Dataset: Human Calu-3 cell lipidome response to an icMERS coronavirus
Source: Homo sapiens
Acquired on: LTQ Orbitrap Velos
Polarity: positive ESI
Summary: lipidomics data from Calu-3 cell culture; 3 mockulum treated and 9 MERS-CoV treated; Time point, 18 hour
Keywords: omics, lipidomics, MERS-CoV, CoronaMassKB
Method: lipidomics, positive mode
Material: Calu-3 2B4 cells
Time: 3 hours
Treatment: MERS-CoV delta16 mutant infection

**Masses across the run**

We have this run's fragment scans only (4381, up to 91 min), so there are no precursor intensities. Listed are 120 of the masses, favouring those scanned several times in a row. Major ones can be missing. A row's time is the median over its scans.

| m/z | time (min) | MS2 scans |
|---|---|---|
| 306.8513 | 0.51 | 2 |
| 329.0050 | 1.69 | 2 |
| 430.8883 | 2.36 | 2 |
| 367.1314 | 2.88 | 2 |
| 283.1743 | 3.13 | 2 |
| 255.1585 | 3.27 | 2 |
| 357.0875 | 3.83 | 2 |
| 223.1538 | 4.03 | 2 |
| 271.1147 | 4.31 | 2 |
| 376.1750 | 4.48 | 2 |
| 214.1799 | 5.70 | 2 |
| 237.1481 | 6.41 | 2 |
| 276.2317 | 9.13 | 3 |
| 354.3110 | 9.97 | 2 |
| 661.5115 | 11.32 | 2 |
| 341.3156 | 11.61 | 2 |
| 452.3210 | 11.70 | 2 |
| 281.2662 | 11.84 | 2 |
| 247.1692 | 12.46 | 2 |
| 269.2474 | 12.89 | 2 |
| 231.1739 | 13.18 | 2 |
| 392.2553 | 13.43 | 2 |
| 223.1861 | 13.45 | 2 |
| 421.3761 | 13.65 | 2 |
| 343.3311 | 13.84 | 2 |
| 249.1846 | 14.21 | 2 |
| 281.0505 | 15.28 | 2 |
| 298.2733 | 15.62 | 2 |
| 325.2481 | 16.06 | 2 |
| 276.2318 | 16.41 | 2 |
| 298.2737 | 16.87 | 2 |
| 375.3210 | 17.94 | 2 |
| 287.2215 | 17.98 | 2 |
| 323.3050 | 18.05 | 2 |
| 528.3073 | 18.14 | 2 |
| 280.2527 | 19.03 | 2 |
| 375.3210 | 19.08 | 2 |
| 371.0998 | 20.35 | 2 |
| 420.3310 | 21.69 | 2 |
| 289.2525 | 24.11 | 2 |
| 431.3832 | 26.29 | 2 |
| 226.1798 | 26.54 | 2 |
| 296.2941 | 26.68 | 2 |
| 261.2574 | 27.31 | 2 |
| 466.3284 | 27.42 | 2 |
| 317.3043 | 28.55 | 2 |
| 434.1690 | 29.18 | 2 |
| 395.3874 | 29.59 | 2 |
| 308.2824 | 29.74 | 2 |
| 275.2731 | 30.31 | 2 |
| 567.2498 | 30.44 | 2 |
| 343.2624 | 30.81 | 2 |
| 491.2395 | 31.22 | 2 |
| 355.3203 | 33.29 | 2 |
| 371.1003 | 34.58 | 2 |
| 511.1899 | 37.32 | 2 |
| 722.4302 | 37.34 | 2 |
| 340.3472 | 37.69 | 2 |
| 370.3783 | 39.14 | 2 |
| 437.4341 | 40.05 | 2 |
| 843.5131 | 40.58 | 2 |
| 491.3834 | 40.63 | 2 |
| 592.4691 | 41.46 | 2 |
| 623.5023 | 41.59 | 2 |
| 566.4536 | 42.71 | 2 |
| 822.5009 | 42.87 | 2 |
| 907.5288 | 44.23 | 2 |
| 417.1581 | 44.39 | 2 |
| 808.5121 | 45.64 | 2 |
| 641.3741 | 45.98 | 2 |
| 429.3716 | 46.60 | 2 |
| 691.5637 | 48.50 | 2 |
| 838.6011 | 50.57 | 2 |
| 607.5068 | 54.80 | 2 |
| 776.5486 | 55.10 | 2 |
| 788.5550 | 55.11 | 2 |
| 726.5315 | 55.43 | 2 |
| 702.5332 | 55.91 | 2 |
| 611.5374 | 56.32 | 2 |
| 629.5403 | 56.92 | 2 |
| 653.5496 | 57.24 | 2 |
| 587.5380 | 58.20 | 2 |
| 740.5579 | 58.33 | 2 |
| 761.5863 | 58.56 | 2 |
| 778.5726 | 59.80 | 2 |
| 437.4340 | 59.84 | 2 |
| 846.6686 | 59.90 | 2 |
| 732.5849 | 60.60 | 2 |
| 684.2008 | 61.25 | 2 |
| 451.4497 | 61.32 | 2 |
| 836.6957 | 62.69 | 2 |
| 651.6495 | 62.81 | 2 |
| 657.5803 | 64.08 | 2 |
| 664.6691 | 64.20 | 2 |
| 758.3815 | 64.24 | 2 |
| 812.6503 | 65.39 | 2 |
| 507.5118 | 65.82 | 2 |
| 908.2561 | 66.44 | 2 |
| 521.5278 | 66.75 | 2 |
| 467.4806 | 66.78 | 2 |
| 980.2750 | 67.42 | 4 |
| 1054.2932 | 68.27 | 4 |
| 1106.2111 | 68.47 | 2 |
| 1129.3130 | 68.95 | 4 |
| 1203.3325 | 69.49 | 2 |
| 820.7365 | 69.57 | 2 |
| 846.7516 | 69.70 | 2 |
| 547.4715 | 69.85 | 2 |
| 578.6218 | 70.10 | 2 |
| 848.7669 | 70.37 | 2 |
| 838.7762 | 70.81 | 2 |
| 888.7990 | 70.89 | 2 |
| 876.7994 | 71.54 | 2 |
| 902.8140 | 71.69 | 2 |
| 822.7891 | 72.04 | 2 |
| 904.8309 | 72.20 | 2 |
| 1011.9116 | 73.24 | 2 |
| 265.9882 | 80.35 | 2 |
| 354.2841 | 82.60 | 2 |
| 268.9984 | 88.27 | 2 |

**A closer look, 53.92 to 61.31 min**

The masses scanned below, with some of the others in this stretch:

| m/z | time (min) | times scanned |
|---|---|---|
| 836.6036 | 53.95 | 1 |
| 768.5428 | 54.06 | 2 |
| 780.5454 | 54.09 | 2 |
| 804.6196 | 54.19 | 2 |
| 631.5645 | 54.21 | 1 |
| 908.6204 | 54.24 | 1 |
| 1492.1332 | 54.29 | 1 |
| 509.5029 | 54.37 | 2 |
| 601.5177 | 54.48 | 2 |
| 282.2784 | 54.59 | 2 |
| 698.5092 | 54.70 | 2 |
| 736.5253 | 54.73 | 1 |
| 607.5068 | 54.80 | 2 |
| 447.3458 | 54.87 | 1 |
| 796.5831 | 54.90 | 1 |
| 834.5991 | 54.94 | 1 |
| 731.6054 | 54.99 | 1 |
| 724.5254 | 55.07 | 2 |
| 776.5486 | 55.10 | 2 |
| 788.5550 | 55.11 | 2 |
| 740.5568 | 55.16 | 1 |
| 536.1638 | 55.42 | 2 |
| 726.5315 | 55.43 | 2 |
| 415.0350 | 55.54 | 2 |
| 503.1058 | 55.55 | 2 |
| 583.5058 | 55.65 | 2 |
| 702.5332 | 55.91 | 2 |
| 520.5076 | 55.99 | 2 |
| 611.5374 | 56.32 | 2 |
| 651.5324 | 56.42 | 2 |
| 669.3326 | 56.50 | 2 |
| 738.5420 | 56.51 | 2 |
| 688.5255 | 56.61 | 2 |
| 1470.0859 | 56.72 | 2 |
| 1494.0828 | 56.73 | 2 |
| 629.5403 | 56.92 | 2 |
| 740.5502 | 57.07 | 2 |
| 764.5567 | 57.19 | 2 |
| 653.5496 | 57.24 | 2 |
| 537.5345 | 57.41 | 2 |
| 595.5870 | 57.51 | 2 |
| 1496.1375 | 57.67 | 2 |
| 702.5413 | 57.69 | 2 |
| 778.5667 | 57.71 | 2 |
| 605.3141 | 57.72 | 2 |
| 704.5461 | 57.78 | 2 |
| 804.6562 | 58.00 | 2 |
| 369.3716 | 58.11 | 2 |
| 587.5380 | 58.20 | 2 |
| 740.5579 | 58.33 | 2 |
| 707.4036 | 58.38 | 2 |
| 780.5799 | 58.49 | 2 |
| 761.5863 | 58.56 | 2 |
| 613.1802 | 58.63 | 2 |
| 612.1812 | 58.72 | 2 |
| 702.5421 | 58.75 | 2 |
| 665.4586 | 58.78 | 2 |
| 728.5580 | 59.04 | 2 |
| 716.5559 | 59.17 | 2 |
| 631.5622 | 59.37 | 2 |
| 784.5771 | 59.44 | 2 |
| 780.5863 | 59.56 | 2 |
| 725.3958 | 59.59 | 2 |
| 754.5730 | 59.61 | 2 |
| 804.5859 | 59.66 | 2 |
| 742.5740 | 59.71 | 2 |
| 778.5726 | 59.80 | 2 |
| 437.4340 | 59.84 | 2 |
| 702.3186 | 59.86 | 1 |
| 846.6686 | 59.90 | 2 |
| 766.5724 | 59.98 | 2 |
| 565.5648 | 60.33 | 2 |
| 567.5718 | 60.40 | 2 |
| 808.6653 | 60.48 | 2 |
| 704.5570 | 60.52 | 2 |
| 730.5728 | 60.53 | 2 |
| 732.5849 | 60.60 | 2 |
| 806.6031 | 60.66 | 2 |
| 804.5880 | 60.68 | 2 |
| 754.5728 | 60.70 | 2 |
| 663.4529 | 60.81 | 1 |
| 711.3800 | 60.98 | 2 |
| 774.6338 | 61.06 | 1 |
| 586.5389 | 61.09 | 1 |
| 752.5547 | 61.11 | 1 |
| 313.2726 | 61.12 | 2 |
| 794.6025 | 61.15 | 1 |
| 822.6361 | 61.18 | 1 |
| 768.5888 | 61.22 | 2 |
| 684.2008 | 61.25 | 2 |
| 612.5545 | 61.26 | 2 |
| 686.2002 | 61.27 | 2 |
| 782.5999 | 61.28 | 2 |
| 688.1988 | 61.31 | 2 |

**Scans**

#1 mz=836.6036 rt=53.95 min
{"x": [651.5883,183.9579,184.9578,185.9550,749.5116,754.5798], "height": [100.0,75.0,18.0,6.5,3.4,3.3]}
Tentatively the lipid PC 40:6 (C48H84NO8P, [M+H]+). What was isolated is the M+2 isotope of that ion. (p = 0.61)

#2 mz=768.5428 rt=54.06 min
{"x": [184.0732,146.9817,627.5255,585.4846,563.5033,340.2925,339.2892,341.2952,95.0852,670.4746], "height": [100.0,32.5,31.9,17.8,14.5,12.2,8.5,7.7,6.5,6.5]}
Neutral losses: C2H8NO4P to 627.5255. Tentative composition C43H77NO8P+. What was isolated is the M+2 isotope of that ion. (p = 0.78)

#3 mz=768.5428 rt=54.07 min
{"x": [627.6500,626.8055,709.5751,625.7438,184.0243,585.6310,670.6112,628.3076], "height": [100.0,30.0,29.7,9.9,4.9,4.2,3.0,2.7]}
Composition C43H77NO8P+; not identified further. What was isolated is the M+2 isotope of that ion.

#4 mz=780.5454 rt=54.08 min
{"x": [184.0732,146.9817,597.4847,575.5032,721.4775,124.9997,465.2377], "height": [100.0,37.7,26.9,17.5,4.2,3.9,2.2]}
Tentative composition C42H80NNaO8P+. (p = 0.62) Class: Glycerophospholipids.

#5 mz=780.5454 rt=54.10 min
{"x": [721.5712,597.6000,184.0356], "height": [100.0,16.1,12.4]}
Tentative composition C42H80NNaO8P+. This scan alone may not settle the call. Much of the strong signal is not assigned to this ion.

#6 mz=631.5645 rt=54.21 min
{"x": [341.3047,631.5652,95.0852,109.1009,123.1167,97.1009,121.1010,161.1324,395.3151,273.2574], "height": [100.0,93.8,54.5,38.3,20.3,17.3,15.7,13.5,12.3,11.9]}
Assigned product ions: 341.3047 C21H41O3+, 95.0852 C7H11+. C41H75O4+; most likely C41H76O5 as [M+H-H2O]+. No structure assigned. (p = 0.91) Class: Glycerolipids.

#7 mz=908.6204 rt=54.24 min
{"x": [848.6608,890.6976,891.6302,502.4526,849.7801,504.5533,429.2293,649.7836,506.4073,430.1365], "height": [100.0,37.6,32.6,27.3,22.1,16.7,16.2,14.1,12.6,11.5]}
Tentative composition C47H91NO13P+. This ion alone may not settle the call. Much of the strong signal is not assigned to this ion.

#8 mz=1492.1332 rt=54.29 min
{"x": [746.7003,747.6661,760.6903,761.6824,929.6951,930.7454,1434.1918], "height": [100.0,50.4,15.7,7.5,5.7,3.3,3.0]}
Tentative composition C82H161N2O16P2+. This ion alone may not settle the call. Much of the strong signal is not assigned to this ion.

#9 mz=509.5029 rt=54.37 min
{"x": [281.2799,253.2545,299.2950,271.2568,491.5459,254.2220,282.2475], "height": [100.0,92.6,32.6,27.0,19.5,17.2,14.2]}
Composition C32H65N2O2+; not identified further. This scan alone may not settle the call. Much of the strong signal is not assigned to this ion.

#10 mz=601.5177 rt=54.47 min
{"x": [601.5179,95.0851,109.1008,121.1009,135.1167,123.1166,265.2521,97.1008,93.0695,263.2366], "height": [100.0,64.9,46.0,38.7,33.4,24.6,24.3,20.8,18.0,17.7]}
C39H69O4+; most likely C39H70O5 as [M+H-H2O]+. No structure assigned. (p = 0.84)

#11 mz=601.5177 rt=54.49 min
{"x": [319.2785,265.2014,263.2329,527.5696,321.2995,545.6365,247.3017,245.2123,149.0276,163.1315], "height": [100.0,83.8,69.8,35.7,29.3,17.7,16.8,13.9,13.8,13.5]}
Tentative composition C39H69O4+.

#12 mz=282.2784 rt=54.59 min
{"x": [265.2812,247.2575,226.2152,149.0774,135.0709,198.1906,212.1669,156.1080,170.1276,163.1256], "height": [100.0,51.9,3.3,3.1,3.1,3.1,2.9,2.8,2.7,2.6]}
Tentative composition C18H36NO+. Much of the strong signal is not assigned to this ion.

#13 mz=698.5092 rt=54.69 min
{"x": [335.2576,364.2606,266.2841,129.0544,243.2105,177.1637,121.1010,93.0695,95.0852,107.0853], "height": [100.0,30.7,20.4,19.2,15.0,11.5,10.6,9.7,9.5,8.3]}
Peaks explained: 364.2606 C18H39NO4P+, 335.2576 C21H35O3+. Composition C39H73NO7P+; not identified further. (p = 0.99) Class: Glycerophospholipids.

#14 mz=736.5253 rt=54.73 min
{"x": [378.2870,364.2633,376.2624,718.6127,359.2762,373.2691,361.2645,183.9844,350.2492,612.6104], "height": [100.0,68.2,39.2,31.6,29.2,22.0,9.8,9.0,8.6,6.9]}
Tentative composition C42H75NO7P+. This scan alone may not settle the call.

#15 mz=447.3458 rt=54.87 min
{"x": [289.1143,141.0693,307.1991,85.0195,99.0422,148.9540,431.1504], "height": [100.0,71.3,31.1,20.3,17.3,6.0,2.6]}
Tentative composition C28H47O4+. This scan alone may not settle the call. Much of the strong signal is not assigned to this ion.

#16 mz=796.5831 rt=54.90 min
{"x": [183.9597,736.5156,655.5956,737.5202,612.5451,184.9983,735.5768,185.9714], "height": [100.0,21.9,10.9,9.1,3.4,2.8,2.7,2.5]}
Tentative composition C45H83NO8P+. Much of the strong signal is not assigned to this ion.

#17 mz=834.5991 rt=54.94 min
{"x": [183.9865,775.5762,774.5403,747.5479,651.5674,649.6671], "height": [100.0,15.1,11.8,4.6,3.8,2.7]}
Tentative composition C48H85NO8P+. This scan alone may not settle the call.

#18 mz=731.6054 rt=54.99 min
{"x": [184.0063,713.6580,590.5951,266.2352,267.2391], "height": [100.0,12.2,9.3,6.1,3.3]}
Tentative composition C41H84N2O6P+. This scan alone may not settle the call.

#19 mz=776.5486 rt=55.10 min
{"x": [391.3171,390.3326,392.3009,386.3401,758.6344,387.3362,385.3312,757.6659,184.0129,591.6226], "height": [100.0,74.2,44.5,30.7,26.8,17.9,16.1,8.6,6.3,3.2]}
Tentative composition C45H77NO7P+. What was isolated is the M+2 isotope of that ion.

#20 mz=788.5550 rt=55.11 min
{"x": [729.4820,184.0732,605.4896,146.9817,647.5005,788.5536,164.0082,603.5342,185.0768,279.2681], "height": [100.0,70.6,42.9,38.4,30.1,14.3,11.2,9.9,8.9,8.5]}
Neutral losses: C3H9N to 729.4820. Probably PC O-36:5, C44H80NO7P, as [M+Na]+. (p = 0.89)

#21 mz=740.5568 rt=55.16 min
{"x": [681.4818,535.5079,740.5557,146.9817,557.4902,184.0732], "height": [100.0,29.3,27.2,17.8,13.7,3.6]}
Tentatively the lipid PC O-32:1 (C40H80NO7P, [M+Na]+). (p = 0.55)

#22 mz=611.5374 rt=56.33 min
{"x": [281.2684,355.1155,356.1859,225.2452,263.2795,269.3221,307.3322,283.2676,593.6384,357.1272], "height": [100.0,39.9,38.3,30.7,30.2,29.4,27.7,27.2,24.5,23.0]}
No formula scored well. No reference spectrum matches.

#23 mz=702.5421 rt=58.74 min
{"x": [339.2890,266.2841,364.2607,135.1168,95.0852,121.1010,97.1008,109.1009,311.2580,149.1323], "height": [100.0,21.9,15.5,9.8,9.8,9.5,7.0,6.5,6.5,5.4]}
C39H77NO7P+; most likely C39H76NO7P as [M+H]+. No structure assigned. (p = 0.98) Class: Glycerophospholipids.

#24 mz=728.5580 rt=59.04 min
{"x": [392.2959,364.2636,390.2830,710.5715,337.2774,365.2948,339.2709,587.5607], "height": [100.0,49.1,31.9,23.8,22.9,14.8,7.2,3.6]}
Composition C41H79NO7P+; not identified further. (p = 0.99) Class: Glycerophospholipids.

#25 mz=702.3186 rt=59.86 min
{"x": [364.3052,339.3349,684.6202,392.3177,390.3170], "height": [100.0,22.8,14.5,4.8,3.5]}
Formula C37H41F2N7O5 ([M+H]+), rings plus double bonds: 20. No structure assigned.

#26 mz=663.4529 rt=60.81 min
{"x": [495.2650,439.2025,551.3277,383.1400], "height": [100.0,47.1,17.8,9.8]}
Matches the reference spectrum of Tris(2,4-di-tert-butylphenyl)phosphate. Formula C42H63O4P, ion [M+H]+, structure CC(C)(C)c1cc(C(C)(C)C)ccc1OP(=O)(Oc1ccc(C(C)(C)C)cc1C(C)(C)C)Oc1ccc(C(C)(C)C)cc1C(C)(C)C. Isomers are not excluded. Class: Organic phosphoric acids and derivatives.

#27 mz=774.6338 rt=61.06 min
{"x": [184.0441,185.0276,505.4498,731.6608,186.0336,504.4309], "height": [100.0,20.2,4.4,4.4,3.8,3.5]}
Tentative composition C44H89NO7P+. This ion alone may not settle the call.

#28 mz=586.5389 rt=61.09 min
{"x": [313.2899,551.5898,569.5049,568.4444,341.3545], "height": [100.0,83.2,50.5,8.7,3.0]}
Tentative composition C35H72NO5+.

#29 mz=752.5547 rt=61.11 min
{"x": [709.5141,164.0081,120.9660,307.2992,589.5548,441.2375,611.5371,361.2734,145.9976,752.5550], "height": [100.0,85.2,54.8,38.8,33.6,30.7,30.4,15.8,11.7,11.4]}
Neutral losses: C2H8NO4P to 611.5371. No formula scored well. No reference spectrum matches.

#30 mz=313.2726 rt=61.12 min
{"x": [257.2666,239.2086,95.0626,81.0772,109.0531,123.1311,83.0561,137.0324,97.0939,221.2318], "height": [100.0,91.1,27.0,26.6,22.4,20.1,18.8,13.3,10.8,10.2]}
Tentative composition C19H37O3+. This scan alone may not settle the call.

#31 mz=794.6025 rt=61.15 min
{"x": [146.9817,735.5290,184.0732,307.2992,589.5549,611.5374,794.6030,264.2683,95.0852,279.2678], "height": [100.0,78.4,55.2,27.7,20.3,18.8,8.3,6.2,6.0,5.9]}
Neutral losses: C3H9N to 735.5290. Assigned ions: 735.5290 C41H77NaO7P+, 307.2992 C21H39O+, 146.9817 C2H5NaO4P+. Tentatively the lipid PC O-36:2 (C44H86NO7P, [M+Na]+). (p = 0.66)

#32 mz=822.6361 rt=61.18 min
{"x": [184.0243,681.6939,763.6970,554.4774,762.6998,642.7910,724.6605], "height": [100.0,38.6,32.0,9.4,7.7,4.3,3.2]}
Tentative composition C48H89NO7P+. This scan alone may not settle the call.

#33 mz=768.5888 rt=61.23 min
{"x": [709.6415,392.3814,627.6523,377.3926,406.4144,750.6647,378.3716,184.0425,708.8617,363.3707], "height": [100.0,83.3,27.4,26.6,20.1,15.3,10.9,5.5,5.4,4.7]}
Tentative composition C44H83NO7P+. Much of the strong signal is not assigned to this ion.

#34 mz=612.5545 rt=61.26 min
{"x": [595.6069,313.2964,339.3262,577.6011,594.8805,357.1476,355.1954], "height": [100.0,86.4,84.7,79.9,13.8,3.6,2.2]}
Tentative composition C37H74NO5+. Much of the strong signal is not assigned to this ion.

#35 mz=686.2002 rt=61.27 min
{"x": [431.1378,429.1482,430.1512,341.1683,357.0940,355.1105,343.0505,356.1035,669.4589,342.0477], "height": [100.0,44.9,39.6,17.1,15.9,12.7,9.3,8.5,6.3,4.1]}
Likely siloxane background ion. This scan alone may not settle the call. (p = 0.93)

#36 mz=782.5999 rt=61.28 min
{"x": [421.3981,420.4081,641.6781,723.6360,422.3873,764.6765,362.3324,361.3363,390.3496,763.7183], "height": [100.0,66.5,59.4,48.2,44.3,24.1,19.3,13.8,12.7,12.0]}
Tentative composition C45H85NO7P+. This scan alone may not settle the call.

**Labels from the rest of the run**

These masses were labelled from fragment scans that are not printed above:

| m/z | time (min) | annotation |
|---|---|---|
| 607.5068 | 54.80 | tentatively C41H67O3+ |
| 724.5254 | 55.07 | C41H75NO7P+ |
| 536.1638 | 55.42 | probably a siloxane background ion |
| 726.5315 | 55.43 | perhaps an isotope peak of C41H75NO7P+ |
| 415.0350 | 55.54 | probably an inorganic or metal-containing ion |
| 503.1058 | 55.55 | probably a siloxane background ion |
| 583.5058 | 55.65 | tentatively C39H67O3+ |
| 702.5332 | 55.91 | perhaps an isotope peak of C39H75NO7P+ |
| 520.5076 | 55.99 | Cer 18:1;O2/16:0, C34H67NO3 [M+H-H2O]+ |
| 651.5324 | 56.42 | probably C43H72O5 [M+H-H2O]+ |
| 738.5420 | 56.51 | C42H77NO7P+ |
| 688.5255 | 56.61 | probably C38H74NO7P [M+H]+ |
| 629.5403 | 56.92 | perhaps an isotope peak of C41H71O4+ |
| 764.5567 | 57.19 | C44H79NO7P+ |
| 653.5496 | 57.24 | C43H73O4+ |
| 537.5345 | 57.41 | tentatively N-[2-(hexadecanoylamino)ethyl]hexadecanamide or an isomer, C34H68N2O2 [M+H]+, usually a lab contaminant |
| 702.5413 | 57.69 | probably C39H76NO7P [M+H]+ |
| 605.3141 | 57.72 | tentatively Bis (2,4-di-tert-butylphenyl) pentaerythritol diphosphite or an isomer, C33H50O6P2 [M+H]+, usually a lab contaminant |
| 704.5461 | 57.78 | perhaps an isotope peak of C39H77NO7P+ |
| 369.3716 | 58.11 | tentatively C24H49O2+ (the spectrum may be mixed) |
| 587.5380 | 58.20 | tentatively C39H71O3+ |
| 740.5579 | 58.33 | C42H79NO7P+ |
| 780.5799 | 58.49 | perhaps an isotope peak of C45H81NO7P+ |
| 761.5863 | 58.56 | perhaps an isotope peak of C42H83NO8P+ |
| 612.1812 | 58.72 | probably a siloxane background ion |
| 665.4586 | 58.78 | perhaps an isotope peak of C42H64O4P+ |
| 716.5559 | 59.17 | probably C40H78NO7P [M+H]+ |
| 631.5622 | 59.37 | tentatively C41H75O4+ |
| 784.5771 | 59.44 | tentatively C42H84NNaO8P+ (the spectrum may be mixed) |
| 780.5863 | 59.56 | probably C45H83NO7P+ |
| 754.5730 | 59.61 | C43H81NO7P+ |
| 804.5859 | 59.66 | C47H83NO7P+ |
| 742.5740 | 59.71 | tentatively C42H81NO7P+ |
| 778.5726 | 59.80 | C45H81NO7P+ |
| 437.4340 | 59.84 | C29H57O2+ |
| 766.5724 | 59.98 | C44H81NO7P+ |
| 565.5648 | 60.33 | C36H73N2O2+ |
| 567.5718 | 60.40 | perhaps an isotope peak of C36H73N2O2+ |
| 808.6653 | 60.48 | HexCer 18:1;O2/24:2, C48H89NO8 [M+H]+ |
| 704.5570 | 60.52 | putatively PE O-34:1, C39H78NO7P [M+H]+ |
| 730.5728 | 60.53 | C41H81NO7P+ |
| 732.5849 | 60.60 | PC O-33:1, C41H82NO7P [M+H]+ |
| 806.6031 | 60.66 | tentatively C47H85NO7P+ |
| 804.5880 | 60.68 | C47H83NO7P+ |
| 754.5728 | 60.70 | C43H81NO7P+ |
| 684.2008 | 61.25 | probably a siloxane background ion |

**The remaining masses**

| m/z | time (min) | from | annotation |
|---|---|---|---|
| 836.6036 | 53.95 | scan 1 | perhaps an isotope peak of C48H85NO8P+ |
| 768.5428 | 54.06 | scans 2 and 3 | perhaps an isotope peak of C43H77NO8P+ |
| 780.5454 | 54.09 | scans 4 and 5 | tentatively C42H80NNaO8P+ |
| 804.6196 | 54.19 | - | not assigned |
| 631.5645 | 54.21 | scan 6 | probably C41H76O5 [M+H-H2O]+ |
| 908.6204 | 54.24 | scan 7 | tentatively C47H91NO13P+ (the spectrum may be mixed) |
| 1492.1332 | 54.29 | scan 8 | tentatively C82H161N2O16P2+ (the spectrum may be mixed) |
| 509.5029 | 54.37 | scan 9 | probably C32H65N2O2+ (the spectrum may be mixed) |
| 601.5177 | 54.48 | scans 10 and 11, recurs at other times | probably C39H70O5 [M+H-H2O]+ (perhaps background, or a peak's tail) |
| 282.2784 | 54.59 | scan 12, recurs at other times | tentatively C18H36NO+ (the spectrum may be mixed) (perhaps background, or a peak's tail) |
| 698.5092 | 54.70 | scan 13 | C39H73NO7P+ |
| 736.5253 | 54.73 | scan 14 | tentatively C42H75NO7P+ |
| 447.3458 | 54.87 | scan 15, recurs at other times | tentatively C28H47O4+ (the spectrum may be mixed) (perhaps background, or a peak's tail) |
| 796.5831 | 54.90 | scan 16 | tentatively C45H83NO8P+ (the spectrum may be mixed) |
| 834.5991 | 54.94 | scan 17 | tentatively C48H85NO8P+ |
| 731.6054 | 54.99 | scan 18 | tentatively C41H84N2O6P+ |
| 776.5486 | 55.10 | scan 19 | perhaps an isotope peak of C45H77NO7P+ |
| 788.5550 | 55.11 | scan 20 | likely PC O-36:5, C44H80NO7P [M+Na]+ |
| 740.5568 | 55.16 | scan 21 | tentatively PC O-32:1, C40H80NO7P [M+Na]+ |
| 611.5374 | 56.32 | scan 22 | not assigned |
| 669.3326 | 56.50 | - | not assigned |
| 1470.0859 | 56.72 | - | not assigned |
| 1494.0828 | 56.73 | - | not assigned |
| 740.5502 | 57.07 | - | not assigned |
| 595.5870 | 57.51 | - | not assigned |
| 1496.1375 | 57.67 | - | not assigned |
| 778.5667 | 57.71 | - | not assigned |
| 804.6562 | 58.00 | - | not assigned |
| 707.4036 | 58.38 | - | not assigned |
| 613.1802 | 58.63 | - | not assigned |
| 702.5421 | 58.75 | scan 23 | probably C39H76NO7P [M+H]+ |
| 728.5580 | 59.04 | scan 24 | C41H79NO7P+ |
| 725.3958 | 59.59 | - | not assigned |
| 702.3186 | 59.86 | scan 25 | probably C37H41F2N7O5 [M+H]+ |
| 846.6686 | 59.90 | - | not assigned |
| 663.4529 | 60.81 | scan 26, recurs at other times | putatively Tris(2,4-di-tert-butylphenyl)phosphate, C42H63O4P [M+H]+, usually a lab contaminant (perhaps background, or a peak's tail) |
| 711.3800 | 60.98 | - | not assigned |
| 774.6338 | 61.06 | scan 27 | tentatively C44H89NO7P+ |
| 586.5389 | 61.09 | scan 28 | tentatively C35H72NO5+ |
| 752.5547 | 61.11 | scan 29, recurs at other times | not assigned (perhaps background, or a peak's tail) |
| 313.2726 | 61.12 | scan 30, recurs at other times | tentatively C19H37O3+ (perhaps background, or a peak's tail) |
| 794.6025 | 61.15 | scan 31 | tentatively PC O-36:2, C44H86NO7P [M+Na]+ |
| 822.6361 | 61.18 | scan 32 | tentatively C48H89NO7P+ |
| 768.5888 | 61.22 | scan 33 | tentatively C44H83NO7P+ (the spectrum may be mixed) |
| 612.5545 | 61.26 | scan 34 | tentatively C37H74NO5+ (the spectrum may be mixed) |
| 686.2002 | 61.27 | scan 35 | probably a siloxane background ion |
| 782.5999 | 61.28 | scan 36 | tentatively C45H85NO7P+ |
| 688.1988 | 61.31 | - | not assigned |